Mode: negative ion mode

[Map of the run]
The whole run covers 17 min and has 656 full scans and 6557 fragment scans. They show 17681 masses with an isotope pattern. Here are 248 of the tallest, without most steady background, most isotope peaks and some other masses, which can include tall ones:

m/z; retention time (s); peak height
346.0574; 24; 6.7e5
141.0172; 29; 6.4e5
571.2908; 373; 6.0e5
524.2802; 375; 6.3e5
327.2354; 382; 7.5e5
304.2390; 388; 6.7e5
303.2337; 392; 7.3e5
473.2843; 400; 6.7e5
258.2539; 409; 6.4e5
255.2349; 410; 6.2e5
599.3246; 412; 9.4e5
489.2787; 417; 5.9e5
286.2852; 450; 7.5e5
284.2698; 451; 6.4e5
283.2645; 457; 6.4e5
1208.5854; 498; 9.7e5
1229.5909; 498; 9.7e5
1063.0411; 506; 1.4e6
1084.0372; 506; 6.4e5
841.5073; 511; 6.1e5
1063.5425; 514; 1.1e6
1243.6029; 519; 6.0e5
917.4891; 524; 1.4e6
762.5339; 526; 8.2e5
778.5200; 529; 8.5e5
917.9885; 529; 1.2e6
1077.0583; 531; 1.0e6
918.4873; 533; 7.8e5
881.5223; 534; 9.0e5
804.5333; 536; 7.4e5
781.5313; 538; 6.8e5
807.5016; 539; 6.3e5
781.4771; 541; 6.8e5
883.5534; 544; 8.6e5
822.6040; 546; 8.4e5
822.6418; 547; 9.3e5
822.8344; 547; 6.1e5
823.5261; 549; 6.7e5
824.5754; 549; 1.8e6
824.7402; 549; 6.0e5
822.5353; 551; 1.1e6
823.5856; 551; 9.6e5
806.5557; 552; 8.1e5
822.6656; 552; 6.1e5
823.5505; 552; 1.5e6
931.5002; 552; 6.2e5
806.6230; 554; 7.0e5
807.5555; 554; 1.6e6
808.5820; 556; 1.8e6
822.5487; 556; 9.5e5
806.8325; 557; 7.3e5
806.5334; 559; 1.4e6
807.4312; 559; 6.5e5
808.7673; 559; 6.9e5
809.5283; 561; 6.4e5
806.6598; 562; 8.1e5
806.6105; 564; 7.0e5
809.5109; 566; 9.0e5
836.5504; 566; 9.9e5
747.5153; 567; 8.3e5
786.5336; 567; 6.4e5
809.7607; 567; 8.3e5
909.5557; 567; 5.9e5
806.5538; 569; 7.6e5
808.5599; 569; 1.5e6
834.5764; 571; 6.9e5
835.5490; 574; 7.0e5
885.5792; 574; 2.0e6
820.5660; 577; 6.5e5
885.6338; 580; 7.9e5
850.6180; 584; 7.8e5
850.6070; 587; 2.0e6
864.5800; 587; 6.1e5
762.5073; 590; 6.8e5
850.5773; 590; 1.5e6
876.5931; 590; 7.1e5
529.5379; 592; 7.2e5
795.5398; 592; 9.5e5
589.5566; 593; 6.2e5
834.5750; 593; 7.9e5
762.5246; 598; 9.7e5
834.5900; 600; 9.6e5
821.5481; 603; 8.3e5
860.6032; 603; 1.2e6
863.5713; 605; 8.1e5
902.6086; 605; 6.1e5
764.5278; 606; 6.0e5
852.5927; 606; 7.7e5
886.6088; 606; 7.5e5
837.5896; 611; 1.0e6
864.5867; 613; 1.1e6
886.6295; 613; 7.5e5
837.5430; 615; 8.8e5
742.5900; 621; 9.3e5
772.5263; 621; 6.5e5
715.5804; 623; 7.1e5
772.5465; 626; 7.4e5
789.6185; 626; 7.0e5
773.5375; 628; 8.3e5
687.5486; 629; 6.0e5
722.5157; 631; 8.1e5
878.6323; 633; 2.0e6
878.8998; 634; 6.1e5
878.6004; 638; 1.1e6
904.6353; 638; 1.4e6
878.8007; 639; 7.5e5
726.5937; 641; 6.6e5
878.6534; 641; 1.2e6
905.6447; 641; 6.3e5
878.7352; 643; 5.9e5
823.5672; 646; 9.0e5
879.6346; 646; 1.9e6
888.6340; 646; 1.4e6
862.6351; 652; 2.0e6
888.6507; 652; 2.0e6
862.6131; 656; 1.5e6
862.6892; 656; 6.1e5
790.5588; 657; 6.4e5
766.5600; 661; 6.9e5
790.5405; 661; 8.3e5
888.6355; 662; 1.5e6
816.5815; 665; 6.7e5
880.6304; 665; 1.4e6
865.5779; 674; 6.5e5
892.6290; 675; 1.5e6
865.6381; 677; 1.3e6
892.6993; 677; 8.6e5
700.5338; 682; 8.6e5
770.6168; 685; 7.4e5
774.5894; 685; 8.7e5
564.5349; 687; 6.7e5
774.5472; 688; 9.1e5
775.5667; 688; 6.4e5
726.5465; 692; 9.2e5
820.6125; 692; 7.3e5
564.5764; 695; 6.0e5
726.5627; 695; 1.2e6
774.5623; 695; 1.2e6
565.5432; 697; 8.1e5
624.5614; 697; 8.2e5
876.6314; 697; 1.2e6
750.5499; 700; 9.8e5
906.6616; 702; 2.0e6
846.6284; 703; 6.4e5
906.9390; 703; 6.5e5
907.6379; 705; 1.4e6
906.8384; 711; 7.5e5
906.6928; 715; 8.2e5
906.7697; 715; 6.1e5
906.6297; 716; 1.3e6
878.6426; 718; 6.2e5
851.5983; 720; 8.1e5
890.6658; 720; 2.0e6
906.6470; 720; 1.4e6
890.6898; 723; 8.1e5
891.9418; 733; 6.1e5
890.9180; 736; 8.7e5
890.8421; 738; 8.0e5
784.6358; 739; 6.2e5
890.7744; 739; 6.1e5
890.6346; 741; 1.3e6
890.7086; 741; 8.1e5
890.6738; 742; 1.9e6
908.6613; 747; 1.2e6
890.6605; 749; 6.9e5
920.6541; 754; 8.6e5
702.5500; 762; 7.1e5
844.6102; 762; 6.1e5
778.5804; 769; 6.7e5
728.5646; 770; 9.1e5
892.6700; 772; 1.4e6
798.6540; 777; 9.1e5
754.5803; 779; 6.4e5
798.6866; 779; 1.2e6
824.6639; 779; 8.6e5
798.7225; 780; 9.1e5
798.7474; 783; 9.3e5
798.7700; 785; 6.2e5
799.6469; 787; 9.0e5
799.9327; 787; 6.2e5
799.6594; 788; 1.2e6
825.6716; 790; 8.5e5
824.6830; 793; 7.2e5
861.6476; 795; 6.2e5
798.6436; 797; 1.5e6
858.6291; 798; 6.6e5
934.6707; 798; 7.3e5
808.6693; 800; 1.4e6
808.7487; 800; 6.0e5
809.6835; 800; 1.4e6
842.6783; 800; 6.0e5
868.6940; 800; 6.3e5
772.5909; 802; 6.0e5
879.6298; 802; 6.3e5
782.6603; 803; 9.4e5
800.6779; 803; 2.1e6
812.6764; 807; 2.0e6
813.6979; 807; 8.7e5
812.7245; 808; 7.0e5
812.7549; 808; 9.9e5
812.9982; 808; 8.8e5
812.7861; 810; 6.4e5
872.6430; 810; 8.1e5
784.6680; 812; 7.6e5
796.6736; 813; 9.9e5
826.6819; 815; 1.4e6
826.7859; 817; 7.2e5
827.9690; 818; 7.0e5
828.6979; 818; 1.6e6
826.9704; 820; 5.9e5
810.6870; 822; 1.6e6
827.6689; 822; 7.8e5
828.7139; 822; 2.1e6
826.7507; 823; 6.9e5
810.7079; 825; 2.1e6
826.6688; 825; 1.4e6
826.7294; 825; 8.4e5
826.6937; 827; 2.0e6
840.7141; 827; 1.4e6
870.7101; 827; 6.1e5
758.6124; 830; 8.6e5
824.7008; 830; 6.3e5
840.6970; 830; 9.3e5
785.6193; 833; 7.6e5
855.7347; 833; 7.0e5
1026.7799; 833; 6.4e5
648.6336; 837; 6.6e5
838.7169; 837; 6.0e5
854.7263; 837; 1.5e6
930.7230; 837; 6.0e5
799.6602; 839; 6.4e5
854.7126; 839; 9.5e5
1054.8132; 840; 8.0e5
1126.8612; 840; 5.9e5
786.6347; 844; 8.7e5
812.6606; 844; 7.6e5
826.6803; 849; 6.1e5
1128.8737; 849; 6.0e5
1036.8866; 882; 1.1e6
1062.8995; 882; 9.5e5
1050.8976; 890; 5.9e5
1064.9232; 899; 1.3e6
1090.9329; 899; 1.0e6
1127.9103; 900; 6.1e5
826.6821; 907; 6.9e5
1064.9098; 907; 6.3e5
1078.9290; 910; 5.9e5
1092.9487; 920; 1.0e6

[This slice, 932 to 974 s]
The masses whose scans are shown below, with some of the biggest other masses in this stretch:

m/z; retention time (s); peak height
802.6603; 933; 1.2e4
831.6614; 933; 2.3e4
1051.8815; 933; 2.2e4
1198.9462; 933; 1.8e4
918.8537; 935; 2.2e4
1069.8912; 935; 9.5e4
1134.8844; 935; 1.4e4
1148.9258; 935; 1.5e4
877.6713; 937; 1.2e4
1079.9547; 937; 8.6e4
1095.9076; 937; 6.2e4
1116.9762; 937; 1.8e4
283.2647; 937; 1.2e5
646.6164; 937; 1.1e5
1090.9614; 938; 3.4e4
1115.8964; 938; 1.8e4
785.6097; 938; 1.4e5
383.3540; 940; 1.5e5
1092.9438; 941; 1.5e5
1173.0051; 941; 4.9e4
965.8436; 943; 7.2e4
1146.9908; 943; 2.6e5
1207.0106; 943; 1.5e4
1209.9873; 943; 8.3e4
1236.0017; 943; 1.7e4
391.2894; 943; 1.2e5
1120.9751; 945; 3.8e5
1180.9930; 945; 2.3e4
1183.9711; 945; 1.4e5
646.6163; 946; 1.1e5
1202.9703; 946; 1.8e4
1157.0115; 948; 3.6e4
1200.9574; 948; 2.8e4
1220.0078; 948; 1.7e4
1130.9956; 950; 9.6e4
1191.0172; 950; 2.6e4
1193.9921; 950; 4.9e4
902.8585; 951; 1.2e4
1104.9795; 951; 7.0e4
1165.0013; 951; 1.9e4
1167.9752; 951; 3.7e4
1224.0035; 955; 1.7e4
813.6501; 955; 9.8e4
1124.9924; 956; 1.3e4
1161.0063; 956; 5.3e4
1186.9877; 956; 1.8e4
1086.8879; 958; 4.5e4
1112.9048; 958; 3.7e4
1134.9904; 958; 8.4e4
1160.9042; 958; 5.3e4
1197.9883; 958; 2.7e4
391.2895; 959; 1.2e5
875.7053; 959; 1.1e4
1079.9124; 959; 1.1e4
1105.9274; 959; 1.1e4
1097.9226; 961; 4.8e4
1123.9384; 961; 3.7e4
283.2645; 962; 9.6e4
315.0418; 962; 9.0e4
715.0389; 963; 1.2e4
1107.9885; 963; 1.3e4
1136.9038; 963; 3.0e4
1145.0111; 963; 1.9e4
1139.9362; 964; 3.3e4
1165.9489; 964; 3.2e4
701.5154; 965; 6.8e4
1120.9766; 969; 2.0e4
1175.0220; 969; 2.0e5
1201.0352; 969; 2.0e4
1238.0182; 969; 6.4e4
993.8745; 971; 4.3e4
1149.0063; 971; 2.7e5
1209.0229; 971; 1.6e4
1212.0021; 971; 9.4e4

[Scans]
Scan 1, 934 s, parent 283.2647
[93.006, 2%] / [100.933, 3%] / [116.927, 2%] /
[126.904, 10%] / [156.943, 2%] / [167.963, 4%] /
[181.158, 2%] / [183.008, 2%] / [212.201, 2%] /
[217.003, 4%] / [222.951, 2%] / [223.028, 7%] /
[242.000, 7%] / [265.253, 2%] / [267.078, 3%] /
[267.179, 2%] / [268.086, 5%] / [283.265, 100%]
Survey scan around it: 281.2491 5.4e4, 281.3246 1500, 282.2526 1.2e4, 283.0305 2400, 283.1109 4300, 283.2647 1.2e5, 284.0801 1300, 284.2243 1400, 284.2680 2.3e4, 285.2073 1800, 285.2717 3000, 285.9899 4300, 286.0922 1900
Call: Tentative composition C18H35O2-. Possibly formed in the source.

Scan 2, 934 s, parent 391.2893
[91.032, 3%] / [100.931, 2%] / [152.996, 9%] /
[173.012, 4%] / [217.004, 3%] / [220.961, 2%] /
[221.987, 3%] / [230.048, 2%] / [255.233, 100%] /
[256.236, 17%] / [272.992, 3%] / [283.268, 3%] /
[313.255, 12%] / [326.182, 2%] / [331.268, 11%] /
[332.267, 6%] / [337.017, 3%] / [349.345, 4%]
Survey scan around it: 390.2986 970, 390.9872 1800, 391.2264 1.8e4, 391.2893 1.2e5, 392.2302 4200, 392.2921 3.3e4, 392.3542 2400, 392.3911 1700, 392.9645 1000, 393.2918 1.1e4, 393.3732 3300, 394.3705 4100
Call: Tentative composition C24H39O4-. (p = 0.52).
Fragment ions: 255.233 C16H31O2- (C8H8O2 lost); 313.255 C22H33O- (C2H6O3 lost)

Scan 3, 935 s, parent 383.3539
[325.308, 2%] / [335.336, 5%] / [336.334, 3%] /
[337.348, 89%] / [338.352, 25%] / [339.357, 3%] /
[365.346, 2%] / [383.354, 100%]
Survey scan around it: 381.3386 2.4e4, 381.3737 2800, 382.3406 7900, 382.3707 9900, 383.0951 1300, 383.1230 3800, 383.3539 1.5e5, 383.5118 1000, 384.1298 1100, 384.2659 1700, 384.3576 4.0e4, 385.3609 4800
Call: Ion formula C24H47O3-; adduct and structure open. (p = 0.98). Likely class: Fatty Acyls. A better scan would help confirm this.
Fragment ions: 337.348 C23H45O- (CH2O2 lost); 383.354 C24H47O3- precursor

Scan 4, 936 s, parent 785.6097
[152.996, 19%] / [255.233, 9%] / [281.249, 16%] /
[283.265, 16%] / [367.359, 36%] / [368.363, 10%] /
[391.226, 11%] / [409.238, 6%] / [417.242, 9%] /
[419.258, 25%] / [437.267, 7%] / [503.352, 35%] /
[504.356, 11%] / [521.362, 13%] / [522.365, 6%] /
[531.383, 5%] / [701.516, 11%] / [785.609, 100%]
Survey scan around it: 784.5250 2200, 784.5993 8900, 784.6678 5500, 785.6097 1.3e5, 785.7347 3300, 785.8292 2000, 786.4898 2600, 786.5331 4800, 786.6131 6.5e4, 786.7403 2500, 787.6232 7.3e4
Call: PA 18:1_24:0, C45H87O8P, [M-H]-; phosphatidic acid by its class-specific fragments.
Fragment ions: 152.996 C3H6O5P-; 255.233 C16H31O2-; 281.249 C18H33O2-; 283.265 C18H35O2-; 367.359 C24H47O2-; 437.267 C21H42O7P-; 503.352 C27H52O6P-; 521.362 C27H54O7P-; 531.383 C29H56O6P-; 701.516 C39H74O8P- (C6H12 lost); 785.609 C45H86O8P- precursor

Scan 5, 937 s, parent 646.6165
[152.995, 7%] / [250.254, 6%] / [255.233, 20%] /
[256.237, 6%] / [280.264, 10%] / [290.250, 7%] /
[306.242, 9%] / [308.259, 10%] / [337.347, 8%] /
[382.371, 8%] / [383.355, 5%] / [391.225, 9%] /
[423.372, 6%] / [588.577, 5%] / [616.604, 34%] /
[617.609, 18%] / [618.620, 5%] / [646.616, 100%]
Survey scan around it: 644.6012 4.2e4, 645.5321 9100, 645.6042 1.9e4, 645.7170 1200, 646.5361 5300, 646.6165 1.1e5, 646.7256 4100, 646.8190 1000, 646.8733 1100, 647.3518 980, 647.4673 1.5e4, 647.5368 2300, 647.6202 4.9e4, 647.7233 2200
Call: Tentative composition C42H80NO3-. (p = 0.58).
Fragment ions: 250.254 C17H32N-; 255.233 C16H31O2-; 280.264 C18H34NO-; 290.250 C19H32NO-; 306.242 C19H32NO2-; 308.259 C19H34NO2-; 337.347 C23H45O-; 382.371 C24H48NO2-; 383.355 C24H47O3-; 588.577 C39H74NO2- (C3H6O lost); 616.604 C41H78NO2- (CH2O lost); 618.620 C41H80NO2- (CO lost); 646.616 C42H80NO3- precursor
Chance of each structure for C42H81NO3 [M-H]-: CCCCCCCCCC=CCCC=CCC(CO)NC(=O)C(O)CCCCCCCCCCCCCCCCCCCCCC (in silico), p=19%; something else, p=81%

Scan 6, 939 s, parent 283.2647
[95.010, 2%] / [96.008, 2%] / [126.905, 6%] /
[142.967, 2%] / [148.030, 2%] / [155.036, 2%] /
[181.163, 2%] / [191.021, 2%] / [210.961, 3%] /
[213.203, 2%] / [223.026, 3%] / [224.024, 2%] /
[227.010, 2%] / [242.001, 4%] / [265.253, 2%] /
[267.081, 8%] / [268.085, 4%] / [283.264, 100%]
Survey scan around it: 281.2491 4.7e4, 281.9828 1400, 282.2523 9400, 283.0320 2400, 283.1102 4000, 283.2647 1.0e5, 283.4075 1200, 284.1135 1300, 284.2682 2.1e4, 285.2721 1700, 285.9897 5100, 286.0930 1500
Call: Tentative composition C18H35O2-. Possibly formed in the source.

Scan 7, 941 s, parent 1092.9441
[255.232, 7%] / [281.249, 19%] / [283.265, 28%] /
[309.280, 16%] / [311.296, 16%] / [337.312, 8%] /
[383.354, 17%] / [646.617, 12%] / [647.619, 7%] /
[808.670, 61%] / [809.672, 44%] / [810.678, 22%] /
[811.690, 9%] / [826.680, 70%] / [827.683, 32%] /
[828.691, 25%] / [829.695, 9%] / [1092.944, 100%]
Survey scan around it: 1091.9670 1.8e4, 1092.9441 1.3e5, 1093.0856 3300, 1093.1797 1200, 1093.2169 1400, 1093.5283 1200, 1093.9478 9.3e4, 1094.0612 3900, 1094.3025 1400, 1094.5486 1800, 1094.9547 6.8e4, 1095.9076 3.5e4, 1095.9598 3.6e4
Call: Likely formula C66H127NO10 ([M-H]-, ion C66H126NO10-). (p = 0.91). Likely class: Sphingolipids.
Fragment ions: 255.232 C16H31O2-; 281.249 C18H33O2-; 283.265 C18H35O2-; 309.280 C20H37O2-; 311.296 C20H39O2-; 337.312 C22H41O2-; 383.354 C24H47O3-; 646.617 C42H80NO3-; 808.670 C48H90NO8-; 826.680 C48H92NO9-; 828.691 C48H94NO9-; 1092.944 C66H126NO10- precursor
Chance of each structure for C66H127NO10 [M-H]-: CCCCCCCCCCCCCC=CC(O)C(COC1OC(CO)C(O)C(O)C1OC(=O)CCCCCCCCCCCCCCCCC)NC(=O)C(O)CCCCCCCCCCCCCCCCCCCCCC, p=8%; CCCCCCCCCCCCCC=CC(O)C(COC1OC(CO)C(O)C(O)C1O)NC(=O)C(CCCCCCCCCCCCCCCCCCCCCC)OC(=O)CCCCCCCCCCCCCCCCC, p=7%; something else, p=85%

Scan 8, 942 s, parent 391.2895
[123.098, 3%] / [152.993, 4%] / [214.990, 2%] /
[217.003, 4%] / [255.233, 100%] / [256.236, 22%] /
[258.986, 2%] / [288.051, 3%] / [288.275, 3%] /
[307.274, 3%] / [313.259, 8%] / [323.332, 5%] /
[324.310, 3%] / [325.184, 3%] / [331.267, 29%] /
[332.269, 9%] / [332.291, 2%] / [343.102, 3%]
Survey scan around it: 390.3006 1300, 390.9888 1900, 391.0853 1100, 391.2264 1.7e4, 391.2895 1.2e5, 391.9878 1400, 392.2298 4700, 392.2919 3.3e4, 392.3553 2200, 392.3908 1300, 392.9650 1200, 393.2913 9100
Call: Tentative formulas, best first: C24H39O4-, score 0.20. Precursor loses C2H4O2 to 331.267.

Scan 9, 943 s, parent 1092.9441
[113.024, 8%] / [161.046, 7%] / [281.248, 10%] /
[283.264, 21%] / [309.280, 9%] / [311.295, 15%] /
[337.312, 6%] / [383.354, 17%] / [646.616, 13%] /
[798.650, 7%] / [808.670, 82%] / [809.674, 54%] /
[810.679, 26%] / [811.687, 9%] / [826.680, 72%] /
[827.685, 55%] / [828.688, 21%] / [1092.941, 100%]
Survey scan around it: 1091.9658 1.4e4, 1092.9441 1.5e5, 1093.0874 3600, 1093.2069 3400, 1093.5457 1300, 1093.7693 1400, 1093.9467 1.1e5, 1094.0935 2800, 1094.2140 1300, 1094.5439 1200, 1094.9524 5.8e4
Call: Likely formula C66H127NO10 ([M-H]-, ion C66H126NO10-). (p = 0.92). Likely class: Sphingolipids.
Fragment ions: 113.024 C5H5O3-; 161.046 C6H9O5-; 281.248 C18H33O2-; 283.264 C18H35O2-; 309.280 C20H37O2-; 311.295 C20H39O2-; 337.312 C22H41O2-; 383.354 C24H47O3-; 646.616 C42H80NO3-; 798.650 C46H88NO9-; 808.670 C48H90NO8-; 826.680 C48H92NO9-; 1092.941 C66H126NO10- precursor
Chance of each structure for C66H127NO10 [M-H]-: CCCCCCCCCCCCCC=CC(O)C(COC1OC(CO)C(O)C(O)C1OC(=O)CCCCCCCCCCCCCCCCC)NC(=O)C(O)CCCCCCCCCCCCCCCCCCCCCC, p=8%; CCCCCCCCCCCCCC=CC(O)C(COC1OC(CO)C(O)C(O)C1O)NC(=O)C(CCCCCCCCCCCCCCCCCCCCCC)OC(=O)CCCCCCCCCCCCCCCCC, p=7%; something else, p=85%

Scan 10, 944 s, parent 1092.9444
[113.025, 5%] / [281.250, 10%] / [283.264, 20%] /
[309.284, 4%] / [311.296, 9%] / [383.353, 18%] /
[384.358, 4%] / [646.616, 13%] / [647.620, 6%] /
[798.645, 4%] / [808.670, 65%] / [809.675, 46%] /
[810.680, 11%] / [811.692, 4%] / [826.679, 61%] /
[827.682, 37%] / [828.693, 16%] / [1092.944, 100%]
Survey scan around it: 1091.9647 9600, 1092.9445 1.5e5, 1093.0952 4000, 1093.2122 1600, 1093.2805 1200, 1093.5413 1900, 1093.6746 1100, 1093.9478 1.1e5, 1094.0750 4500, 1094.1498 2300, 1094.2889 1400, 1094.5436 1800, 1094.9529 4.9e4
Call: Likely formula C66H127NO10 ([M-H]-, ion C66H126NO10-). (p = 0.92). Likely class: Sphingolipids.
Fragment ions: 113.025 C5H5O3-; 281.250 C18H33O2-; 283.264 C18H35O2-; 311.296 C20H39O2-; 383.353 C24H47O3-; 646.616 C42H80NO3-; 798.645 C46H88NO9-; 808.670 C48H90NO8-; 826.679 C48H92NO9-; 828.693 C48H94NO9-; 1092.944 C66H126NO10- precursor
Chance of each structure for C66H127NO10 [M-H]-: CCCCCCCCCCCCCC=CC(O)C(COC1OC(CO)C(O)C(O)C1OC(=O)CCCCCCCCCCCCCCCCC)NC(=O)C(O)CCCCCCCCCCCCCCCCCCCCCC, p=8%; CCCCCCCCCCCCCC=CC(O)C(COC1OC(CO)C(O)C(O)C1O)NC(=O)C(CCCCCCCCCCCCCCCCCCCCCC)OC(=O)CCCCCCCCCCCCCCCCC, p=7%; something else, p=85%

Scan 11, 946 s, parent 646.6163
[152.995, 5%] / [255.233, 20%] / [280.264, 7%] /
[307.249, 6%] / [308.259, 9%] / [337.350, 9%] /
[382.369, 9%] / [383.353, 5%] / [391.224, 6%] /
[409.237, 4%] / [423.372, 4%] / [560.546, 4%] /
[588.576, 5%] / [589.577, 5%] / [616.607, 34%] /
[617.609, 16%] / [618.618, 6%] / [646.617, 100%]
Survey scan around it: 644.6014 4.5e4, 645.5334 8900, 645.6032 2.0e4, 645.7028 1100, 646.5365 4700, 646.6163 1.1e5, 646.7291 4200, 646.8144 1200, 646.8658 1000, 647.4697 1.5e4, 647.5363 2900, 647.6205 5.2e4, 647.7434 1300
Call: Tentative composition C42H80NO3-. (p = 0.58).
Fragment ions: 255.233 C16H31O2-; 280.264 C18H34NO-; 308.259 C19H34NO2-; 337.350 C23H45O-; 382.369 C24H48NO2-; 383.353 C24H47O3-; 560.546 C37H70NO2- (C5H10O lost); 588.576 C39H74NO2- (C3H6O lost); 616.607 C41H78NO2- (CH2O lost); 618.618 C41H80NO2- (CO lost); 646.617 C42H80NO3- precursor
Chance of each structure for C42H81NO3 [M-H]-: CCCCCCCCCC=CCCC=CCC(CO)NC(=O)C(O)CCCCCCCCCCCCCCCCCCCCCC (in silico), p=19%; something else, p=81%

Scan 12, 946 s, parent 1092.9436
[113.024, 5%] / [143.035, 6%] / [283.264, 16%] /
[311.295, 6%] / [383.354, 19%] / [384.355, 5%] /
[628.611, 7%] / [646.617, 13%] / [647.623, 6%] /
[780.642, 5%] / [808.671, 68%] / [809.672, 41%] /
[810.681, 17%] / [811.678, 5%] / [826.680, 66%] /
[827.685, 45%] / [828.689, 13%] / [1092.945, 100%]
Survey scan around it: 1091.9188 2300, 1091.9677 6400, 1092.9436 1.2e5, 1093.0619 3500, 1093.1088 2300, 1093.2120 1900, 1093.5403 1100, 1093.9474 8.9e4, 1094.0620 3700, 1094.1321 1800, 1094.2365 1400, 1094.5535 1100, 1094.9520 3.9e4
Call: Likely formula C66H127NO10 ([M-H]-, ion C66H126NO10-). (p = 0.92). Likely class: Sphingolipids.
Fragment ions: 113.024 C5H5O3-; 143.035 C6H7O4-; 283.264 C18H35O2-; 311.295 C20H39O2-; 383.354 C24H47O3-; 646.617 C42H80NO3-; 780.642 C46H86NO8-; 808.671 C48H90NO8-; 810.681 C48H92NO8-; 826.680 C48H92NO9-; 1092.945 C66H126NO10- precursor
Chance of each structure for C66H127NO10 [M-H]-: CCCCCCCCCCCCCC=CC(O)C(COC1OC(CO)C(O)C(O)C1OC(=O)CCCCCCCCCCCCCCCCC)NC(=O)C(O)CCCCCCCCCCCCCCCCCCCCCC, p=8%; CCCCCCCCCCCCCC=CC(O)C(COC1OC(CO)C(O)C(O)C1O)NC(=O)C(CCCCCCCCCCCCCCCCCCCCCC)OC(=O)CCCCCCCCCCCCCCCCC, p=7%; something else, p=85%

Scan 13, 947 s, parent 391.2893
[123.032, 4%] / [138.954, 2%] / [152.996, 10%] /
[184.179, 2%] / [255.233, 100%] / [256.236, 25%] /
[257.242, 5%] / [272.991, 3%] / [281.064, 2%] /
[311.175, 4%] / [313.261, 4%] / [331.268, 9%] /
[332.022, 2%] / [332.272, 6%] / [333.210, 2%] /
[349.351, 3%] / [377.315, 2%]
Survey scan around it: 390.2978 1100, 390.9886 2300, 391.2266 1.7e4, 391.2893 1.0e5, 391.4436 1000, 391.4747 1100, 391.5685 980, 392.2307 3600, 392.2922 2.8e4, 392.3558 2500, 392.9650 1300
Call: Tentative composition C24H39O4-. (p = 0.54).
Fragment ions: 255.233 C16H31O2- (C8H8O2 lost)
Chance of each structure for C24H40O4 [M-H]-: 2-(3,4-dihydroxyphenyl)ethyl hexadecanoate, CCCCCCCCCCCCCCCC(=O)OCCc1ccc(O)c(O)c1, p=23%; something else, p=77%

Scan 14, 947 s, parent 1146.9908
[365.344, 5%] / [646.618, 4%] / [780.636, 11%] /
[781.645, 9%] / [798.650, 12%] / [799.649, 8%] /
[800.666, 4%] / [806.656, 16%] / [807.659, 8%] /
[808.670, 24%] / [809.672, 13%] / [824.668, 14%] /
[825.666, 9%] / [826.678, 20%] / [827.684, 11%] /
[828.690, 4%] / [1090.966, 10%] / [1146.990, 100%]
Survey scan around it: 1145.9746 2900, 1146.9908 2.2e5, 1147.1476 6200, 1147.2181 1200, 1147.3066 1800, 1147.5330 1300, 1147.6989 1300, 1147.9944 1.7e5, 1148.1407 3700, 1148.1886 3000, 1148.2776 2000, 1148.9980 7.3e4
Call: Unassigned.

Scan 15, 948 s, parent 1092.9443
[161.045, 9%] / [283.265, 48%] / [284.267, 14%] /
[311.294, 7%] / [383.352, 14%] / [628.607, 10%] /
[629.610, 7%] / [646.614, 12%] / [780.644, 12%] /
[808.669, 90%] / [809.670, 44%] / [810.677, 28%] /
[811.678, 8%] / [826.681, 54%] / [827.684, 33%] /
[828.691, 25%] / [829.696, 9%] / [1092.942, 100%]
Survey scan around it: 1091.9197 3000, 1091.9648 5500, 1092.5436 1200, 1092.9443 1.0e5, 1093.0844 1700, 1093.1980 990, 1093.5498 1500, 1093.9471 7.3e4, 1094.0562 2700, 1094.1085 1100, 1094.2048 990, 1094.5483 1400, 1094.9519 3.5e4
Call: Likely formula C66H127NO10 ([M-H]-, ion C66H126NO10-). (p = 0.92). Likely class: Sphingolipids.
Fragment ions: 161.045 C6H9O5-; 283.265 C18H35O2-; 311.294 C20H39O2-; 383.352 C24H47O3-; 628.607 C42H78NO2-; 629.610 C39H81O5-; 646.614 C42H80NO3-; 780.644 C46H86NO8-; 808.669 C48H90NO8-; 810.677 C48H92NO8-; 826.681 C48H92NO9-; 828.691 C48H94NO9-; 1092.942 C66H126NO10- precursor
Chance of each structure for C66H127NO10 [M-H]-: CCCCCCCCCCCCCC=CC(O)C(COC1OC(CO)C(O)C(O)C1OC(=O)CCCCCCCCCCCCCCCCC)NC(=O)C(O)CCCCCCCCCCCCCCCCCCCCCC, p=8%; CCCCCCCCCCCCCC=CC(O)C(COC1OC(CO)C(O)C(O)C1O)NC(=O)C(CCCCCCCCCCCCCCCCCCCCCC)OC(=O)CCCCCCCCCCCCCCCCC, p=7%; something else, p=85%

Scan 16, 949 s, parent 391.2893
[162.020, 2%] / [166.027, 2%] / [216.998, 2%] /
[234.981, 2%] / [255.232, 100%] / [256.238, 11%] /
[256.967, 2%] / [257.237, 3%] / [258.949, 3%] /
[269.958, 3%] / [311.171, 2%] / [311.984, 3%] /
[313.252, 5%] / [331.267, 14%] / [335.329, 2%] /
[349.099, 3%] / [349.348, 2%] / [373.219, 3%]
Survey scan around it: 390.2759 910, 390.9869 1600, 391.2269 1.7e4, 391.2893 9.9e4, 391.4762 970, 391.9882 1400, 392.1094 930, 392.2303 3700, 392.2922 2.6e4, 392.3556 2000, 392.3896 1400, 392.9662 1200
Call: Tentative composition C24H39O4-. (p = 0.54).
Fragment ions: 255.232 C16H31O2- (C8H8O2 lost); 313.252 C22H33O- (C2H6O3 lost); 331.267 C22H35O2- (C2H4O2 lost)

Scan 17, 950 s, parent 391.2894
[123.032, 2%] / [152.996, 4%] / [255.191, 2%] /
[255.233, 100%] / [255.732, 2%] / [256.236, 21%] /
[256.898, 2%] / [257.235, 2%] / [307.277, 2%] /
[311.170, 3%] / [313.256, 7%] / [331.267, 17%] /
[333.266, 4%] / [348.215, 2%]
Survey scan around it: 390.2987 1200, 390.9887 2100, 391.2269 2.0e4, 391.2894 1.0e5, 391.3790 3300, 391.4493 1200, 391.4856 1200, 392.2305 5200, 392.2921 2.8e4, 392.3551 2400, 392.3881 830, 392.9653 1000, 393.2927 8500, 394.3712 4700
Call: Tentative composition C24H39O4-. (p = 0.54).
Fragment ions: 255.233 C16H31O2- (C8H8O2 lost); 313.256 C22H33O- (C2H6O3 lost); 331.267 C22H35O2- (C2H4O2 lost)

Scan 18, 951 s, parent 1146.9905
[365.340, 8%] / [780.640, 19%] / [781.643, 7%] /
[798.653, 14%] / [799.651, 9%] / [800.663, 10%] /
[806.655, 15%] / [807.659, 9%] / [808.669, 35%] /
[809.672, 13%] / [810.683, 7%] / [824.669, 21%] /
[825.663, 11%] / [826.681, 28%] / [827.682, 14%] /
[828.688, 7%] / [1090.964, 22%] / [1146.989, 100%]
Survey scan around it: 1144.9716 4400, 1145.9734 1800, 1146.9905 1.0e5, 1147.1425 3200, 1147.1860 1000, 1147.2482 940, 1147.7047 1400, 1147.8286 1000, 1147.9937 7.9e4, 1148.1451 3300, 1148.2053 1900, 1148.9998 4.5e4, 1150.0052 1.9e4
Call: No annotation.

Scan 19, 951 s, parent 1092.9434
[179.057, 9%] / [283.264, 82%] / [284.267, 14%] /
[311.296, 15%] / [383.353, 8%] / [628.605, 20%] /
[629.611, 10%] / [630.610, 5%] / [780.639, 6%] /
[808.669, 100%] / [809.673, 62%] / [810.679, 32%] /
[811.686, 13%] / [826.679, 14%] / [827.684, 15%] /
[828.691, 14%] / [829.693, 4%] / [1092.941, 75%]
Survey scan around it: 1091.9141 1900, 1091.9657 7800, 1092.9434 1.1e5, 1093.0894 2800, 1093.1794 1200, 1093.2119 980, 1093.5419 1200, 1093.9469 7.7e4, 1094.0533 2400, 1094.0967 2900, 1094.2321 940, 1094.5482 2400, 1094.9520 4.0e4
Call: Likely formula C66H127NO10 ([M-H]-, ion C66H126NO10-). (p = 0.90). Likely class: Sphingolipids.
Fragment ions: 179.057 C6H11O6-; 283.264 C18H35O2-; 311.296 C20H39O2-; 383.353 C24H47O3-; 628.605 C42H78NO2-; 629.611 C39H81O5-; 780.639 C46H86NO8-; 808.669 C48H90NO8-; 810.679 C48H92NO8-; 826.679 C48H92NO9-; 828.691 C48H94NO9-; 1092.941 C66H126NO10- precursor
Chance of each structure for C66H127NO10 [M-H]-: CCCCCCCCCCCCCC=CC(O)C(COC1OC(CO)C(O)C(O)C1OC(=O)CCCCCCCCCCCCCCCCC)NC(=O)C(O)CCCCCCCCCCCCCCCCCCCCCC, p=8%; CCCCCCCCCCCCCC=CC(O)C(COC1OC(CO)C(O)C(O)C1O)NC(=O)C(CCCCCCCCCCCCCCCCCCCCCC)OC(=O)CCCCCCCCCCCCCCCCC, p=7%; something else, p=85%

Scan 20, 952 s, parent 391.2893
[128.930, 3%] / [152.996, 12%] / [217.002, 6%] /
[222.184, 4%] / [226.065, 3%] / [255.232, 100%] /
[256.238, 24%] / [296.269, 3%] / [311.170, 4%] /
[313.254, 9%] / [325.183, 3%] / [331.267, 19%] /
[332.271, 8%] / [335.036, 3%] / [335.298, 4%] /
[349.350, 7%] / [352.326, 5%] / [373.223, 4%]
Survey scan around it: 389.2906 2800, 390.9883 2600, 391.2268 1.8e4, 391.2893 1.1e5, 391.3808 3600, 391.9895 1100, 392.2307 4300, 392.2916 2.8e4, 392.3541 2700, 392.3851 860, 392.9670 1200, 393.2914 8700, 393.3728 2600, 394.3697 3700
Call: Tentative composition C24H39O4-. (p = 0.54).
Fragment ions: 255.232 C16H31O2- (C8H8O2 lost); 313.254 C22H33O- (C2H6O3 lost); 331.267 C22H35O2- (C2H4O2 lost)

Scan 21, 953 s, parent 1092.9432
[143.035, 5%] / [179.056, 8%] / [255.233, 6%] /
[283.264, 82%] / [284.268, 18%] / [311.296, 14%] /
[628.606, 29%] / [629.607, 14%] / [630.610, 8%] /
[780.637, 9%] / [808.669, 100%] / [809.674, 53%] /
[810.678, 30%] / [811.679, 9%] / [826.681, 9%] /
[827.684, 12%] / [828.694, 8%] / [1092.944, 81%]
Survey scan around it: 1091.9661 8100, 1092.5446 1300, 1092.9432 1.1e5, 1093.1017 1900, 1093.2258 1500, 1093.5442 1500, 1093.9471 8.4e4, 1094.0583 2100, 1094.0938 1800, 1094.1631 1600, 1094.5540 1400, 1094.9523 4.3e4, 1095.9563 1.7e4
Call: Likely formula C66H127NO10 ([M-H]-, ion C66H126NO10-). (p = 0.89). Likely class: Sphingolipids.
Fragment ions: 143.035 C6H7O4-; 179.056 C6H11O6-; 255.233 C16H31O2-; 283.264 C18H35O2-; 311.296 C20H39O2-; 628.606 C42H78NO2-; 780.637 C46H86NO8-; 808.669 C48H90NO8-; 810.678 C48H92NO8-; 826.681 C48H92NO9-; 828.694 C48H94NO9-; 1092.944 C66H126NO10- precursor
Chance of each structure for C66H127NO10 [M-H]-: CCCCCCCCCCCCCC=CC(O)C(COC1OC(CO)C(O)C(O)C1OC(=O)CCCCCCCCCCCCCCCCC)NC(=O)C(O)CCCCCCCCCCCCCCCCCCCCCC, p=8%; CCCCCCCCCCCCCC=CC(O)C(COC1OC(CO)C(O)C(O)C1O)NC(=O)C(CCCCCCCCCCCCCCCCCCCCCC)OC(=O)CCCCCCCCCCCCCCCCC, p=7%; something else, p=85%

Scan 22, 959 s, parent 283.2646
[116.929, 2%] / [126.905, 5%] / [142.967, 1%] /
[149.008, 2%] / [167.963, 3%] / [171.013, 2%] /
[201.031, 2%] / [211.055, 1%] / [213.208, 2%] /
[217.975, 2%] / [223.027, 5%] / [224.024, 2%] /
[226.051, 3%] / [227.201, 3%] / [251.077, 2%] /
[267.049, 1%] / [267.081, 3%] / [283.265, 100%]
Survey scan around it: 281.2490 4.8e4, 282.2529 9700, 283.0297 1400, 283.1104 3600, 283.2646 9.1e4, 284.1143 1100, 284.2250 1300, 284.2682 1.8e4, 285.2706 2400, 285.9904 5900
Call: Tentative composition C18H35O2-. Possibly formed in the source.

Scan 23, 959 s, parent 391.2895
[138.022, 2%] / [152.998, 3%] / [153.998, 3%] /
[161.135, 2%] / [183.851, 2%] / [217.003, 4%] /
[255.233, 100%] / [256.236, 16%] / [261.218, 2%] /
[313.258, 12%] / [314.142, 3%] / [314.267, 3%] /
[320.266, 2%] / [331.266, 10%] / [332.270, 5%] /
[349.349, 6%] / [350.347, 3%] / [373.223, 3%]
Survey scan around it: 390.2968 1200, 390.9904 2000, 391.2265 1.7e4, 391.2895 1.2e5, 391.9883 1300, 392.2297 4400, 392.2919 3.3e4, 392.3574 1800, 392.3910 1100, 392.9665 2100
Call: Tentative composition C24H39O4-. (p = 0.52).
Fragment ions: 255.233 C16H31O2- (C8H8O2 lost); 331.266 C22H35O2- (C2H4O2 lost)
Chance of each structure for C24H40O4 [M-H]-: 2-(3,4-dihydroxyphenyl)ethyl hexadecanoate, CCCCCCCCCCCCCCCC(=O)OCCc1ccc(O)c(O)c1, p=23%; something else, p=77%

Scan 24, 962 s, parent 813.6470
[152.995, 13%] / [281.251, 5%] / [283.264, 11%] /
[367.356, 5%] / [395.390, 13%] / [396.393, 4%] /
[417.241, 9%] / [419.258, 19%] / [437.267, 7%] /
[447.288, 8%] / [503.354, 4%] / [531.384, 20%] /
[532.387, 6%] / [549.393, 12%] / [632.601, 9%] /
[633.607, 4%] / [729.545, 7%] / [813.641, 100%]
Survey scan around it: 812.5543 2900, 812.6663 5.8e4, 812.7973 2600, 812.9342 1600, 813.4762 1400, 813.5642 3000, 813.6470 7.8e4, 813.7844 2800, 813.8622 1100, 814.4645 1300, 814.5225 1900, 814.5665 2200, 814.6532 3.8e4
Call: [M-H]- of PA 44:1, C47H91O8P (rule-based lipid annotation). Sum composition; the individual chains are not resolved.
Fragment ions: 152.995 C3H6O5P-; 281.251 C18H33O2-; 283.264 C18H35O2-; 367.356 C24H47O2-; 395.390 C26H51O2-; 503.354 C27H52O6P-; 531.384 C29H56O6P-; 549.393 C29H58O7P-; 729.545 C41H78O8P- (C6H12 lost); 813.641 C47H90O8P- precursor

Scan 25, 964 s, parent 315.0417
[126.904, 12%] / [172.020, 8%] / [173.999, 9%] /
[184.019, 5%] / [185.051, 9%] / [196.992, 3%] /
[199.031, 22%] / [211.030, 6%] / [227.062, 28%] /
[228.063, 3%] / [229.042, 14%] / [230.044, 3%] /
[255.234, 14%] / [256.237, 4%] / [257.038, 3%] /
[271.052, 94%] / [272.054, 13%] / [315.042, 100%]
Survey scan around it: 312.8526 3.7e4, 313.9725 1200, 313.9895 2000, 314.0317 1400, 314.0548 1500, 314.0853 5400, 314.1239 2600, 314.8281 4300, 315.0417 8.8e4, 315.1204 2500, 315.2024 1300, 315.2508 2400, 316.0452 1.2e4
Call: Tentative formulas, best first: C10H11N4O6S-, score 0.49. Precursor loses CO2 to 271.052, C3H2O3 to 229.042.

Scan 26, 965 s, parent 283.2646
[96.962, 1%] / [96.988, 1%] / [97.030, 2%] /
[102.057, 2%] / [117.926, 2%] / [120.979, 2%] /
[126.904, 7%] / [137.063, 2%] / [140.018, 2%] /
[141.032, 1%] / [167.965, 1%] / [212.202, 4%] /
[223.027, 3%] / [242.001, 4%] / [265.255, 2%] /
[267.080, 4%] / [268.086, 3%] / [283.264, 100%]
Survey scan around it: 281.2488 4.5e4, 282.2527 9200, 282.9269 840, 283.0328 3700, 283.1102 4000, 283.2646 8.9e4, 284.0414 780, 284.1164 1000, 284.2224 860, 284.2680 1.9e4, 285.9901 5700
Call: Tentative composition C18H35O2-. Possibly formed in the source.

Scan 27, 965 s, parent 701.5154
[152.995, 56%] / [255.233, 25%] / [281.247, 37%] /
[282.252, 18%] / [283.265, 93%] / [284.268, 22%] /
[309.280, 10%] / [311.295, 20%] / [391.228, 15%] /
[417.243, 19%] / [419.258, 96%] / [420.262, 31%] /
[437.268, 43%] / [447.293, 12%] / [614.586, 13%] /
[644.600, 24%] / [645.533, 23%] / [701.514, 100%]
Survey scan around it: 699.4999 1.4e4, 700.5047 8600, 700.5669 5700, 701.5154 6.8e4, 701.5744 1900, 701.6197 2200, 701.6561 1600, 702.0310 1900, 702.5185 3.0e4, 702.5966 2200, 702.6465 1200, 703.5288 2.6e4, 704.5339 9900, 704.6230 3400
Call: phosphatidic acid; PA 18:0_18:1; C39H75O8P; [M-H]-.
Fragment ions: 152.995 C3H6O5P-; 255.233 C16H31O2-; 281.247 C18H33O2-; 283.265 C18H35O2-; 309.280 C20H37O2-; 311.295 C20H39O2-; 391.228 C19H36O6P-; 417.243 C21H38O6P-; 419.258 C21H40O6P-; 437.268 C21H42O7P-; 701.514 C39H74O8P- precursor

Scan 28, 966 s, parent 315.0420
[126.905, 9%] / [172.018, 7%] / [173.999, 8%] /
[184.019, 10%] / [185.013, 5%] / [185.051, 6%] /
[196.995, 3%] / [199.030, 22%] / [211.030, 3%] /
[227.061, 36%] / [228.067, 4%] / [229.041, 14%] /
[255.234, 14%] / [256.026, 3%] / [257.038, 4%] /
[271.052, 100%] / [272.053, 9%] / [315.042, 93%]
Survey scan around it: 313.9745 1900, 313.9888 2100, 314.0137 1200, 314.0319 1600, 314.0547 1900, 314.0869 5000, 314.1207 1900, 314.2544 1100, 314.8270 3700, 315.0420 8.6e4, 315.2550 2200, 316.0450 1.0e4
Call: Tentative formulas, best first: C10H11N4O6S-, score 0.61. The first would be C10H12N4O6S as [M-H]-. If C10H11N4O6S-: assigned product ions: 271.052 C9H11N4O4S-, 229.041 C7H9N4O3S-, 227.061 C8H11N4O2S-, 199.030 C6H7N4O2S-, 185.051 C6H9N4OS-, 184.019 C6H6N3O2S-, 173.999 C4H4N3O3S-, 172.018 C5H6N3O2S-. Precursor loses CO2 to 271.052, C3H2O3 to 229.041.

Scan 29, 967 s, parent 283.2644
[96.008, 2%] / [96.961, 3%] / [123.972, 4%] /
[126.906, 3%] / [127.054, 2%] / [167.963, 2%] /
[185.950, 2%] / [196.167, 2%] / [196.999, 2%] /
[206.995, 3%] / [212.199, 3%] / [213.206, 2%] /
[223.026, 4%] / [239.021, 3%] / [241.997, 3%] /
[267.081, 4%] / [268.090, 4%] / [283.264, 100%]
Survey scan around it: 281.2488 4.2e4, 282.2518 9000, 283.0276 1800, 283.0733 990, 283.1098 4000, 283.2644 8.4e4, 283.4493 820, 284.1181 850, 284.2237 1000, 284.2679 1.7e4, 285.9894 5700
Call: Tentative composition C18H35O2-. Possibly formed in the source.

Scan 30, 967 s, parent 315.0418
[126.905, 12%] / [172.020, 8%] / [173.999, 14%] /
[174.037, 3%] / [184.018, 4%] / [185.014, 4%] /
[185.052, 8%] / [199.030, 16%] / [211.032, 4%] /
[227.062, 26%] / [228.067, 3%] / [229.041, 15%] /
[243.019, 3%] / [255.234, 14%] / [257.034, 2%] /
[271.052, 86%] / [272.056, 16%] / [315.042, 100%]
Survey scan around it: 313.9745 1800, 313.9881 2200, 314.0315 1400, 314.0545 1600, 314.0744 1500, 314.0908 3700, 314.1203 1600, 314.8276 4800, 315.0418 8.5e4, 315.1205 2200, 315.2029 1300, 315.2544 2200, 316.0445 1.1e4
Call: Tentative formulas, best first: C10H11N4O6S-, score 0.32. Precursor loses CO2 to 271.052, C3H2O3 to 229.041.

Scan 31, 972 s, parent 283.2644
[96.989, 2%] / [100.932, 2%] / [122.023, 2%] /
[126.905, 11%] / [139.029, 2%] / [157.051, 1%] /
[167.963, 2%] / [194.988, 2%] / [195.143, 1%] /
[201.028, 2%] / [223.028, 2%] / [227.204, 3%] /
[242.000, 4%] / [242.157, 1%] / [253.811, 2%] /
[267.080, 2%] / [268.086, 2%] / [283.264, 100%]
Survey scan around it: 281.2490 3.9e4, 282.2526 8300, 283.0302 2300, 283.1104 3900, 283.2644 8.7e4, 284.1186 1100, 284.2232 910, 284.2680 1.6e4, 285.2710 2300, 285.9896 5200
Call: Tentative composition C18H35O2-. Possibly formed in the source.

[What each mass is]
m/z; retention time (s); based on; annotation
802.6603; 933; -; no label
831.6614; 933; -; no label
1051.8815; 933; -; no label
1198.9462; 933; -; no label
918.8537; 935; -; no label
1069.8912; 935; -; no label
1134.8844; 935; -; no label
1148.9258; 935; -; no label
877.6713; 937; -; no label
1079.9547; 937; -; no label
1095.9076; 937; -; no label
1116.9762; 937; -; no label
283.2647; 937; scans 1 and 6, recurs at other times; tentatively C18H35O2- (perhaps background, or a peak's tail)
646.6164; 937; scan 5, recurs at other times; tentatively C42H80NO3- (perhaps background, or a peak's tail)
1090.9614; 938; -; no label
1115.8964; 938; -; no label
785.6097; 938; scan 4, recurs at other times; PA 18:1_24:0, C45H87O8P [M-H]- (perhaps background, or a peak's tail)
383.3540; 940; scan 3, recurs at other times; probably C24H47O3- (perhaps background, or a peak's tail)
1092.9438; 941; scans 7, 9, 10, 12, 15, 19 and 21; probably C66H127NO10 [M-H]-
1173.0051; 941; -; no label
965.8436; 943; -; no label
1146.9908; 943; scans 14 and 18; no label
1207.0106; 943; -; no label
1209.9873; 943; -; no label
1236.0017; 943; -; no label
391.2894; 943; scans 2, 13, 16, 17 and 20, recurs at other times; tentatively C24H39O4- (perhaps background, or a peak's tail)
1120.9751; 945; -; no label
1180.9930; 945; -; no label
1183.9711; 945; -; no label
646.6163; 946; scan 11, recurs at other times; tentatively C42H80NO3- (perhaps background, or a peak's tail)
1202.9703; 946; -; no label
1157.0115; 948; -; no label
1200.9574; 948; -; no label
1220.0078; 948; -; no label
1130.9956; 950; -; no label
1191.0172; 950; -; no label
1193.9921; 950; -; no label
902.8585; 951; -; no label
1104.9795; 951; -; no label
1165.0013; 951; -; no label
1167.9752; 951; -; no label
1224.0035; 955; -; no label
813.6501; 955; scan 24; PA 44:1, C47H91O8P [M-H]-
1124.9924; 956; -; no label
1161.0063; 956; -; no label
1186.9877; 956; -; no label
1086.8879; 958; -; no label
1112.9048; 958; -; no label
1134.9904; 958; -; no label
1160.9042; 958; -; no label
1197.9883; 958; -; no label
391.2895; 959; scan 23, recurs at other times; tentatively C24H39O4- (perhaps background, or a peak's tail)
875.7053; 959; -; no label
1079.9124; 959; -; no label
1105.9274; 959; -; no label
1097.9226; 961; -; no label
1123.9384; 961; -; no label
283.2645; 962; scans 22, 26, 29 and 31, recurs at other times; tentatively C18H35O2- (perhaps background, or a peak's tail)
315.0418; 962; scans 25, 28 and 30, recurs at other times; no label (perhaps background, or a peak's tail)
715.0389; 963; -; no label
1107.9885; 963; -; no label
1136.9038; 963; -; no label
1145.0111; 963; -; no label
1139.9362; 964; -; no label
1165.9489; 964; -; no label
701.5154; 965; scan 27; PA 18:0_18:1, C39H75O8P [M-H]-
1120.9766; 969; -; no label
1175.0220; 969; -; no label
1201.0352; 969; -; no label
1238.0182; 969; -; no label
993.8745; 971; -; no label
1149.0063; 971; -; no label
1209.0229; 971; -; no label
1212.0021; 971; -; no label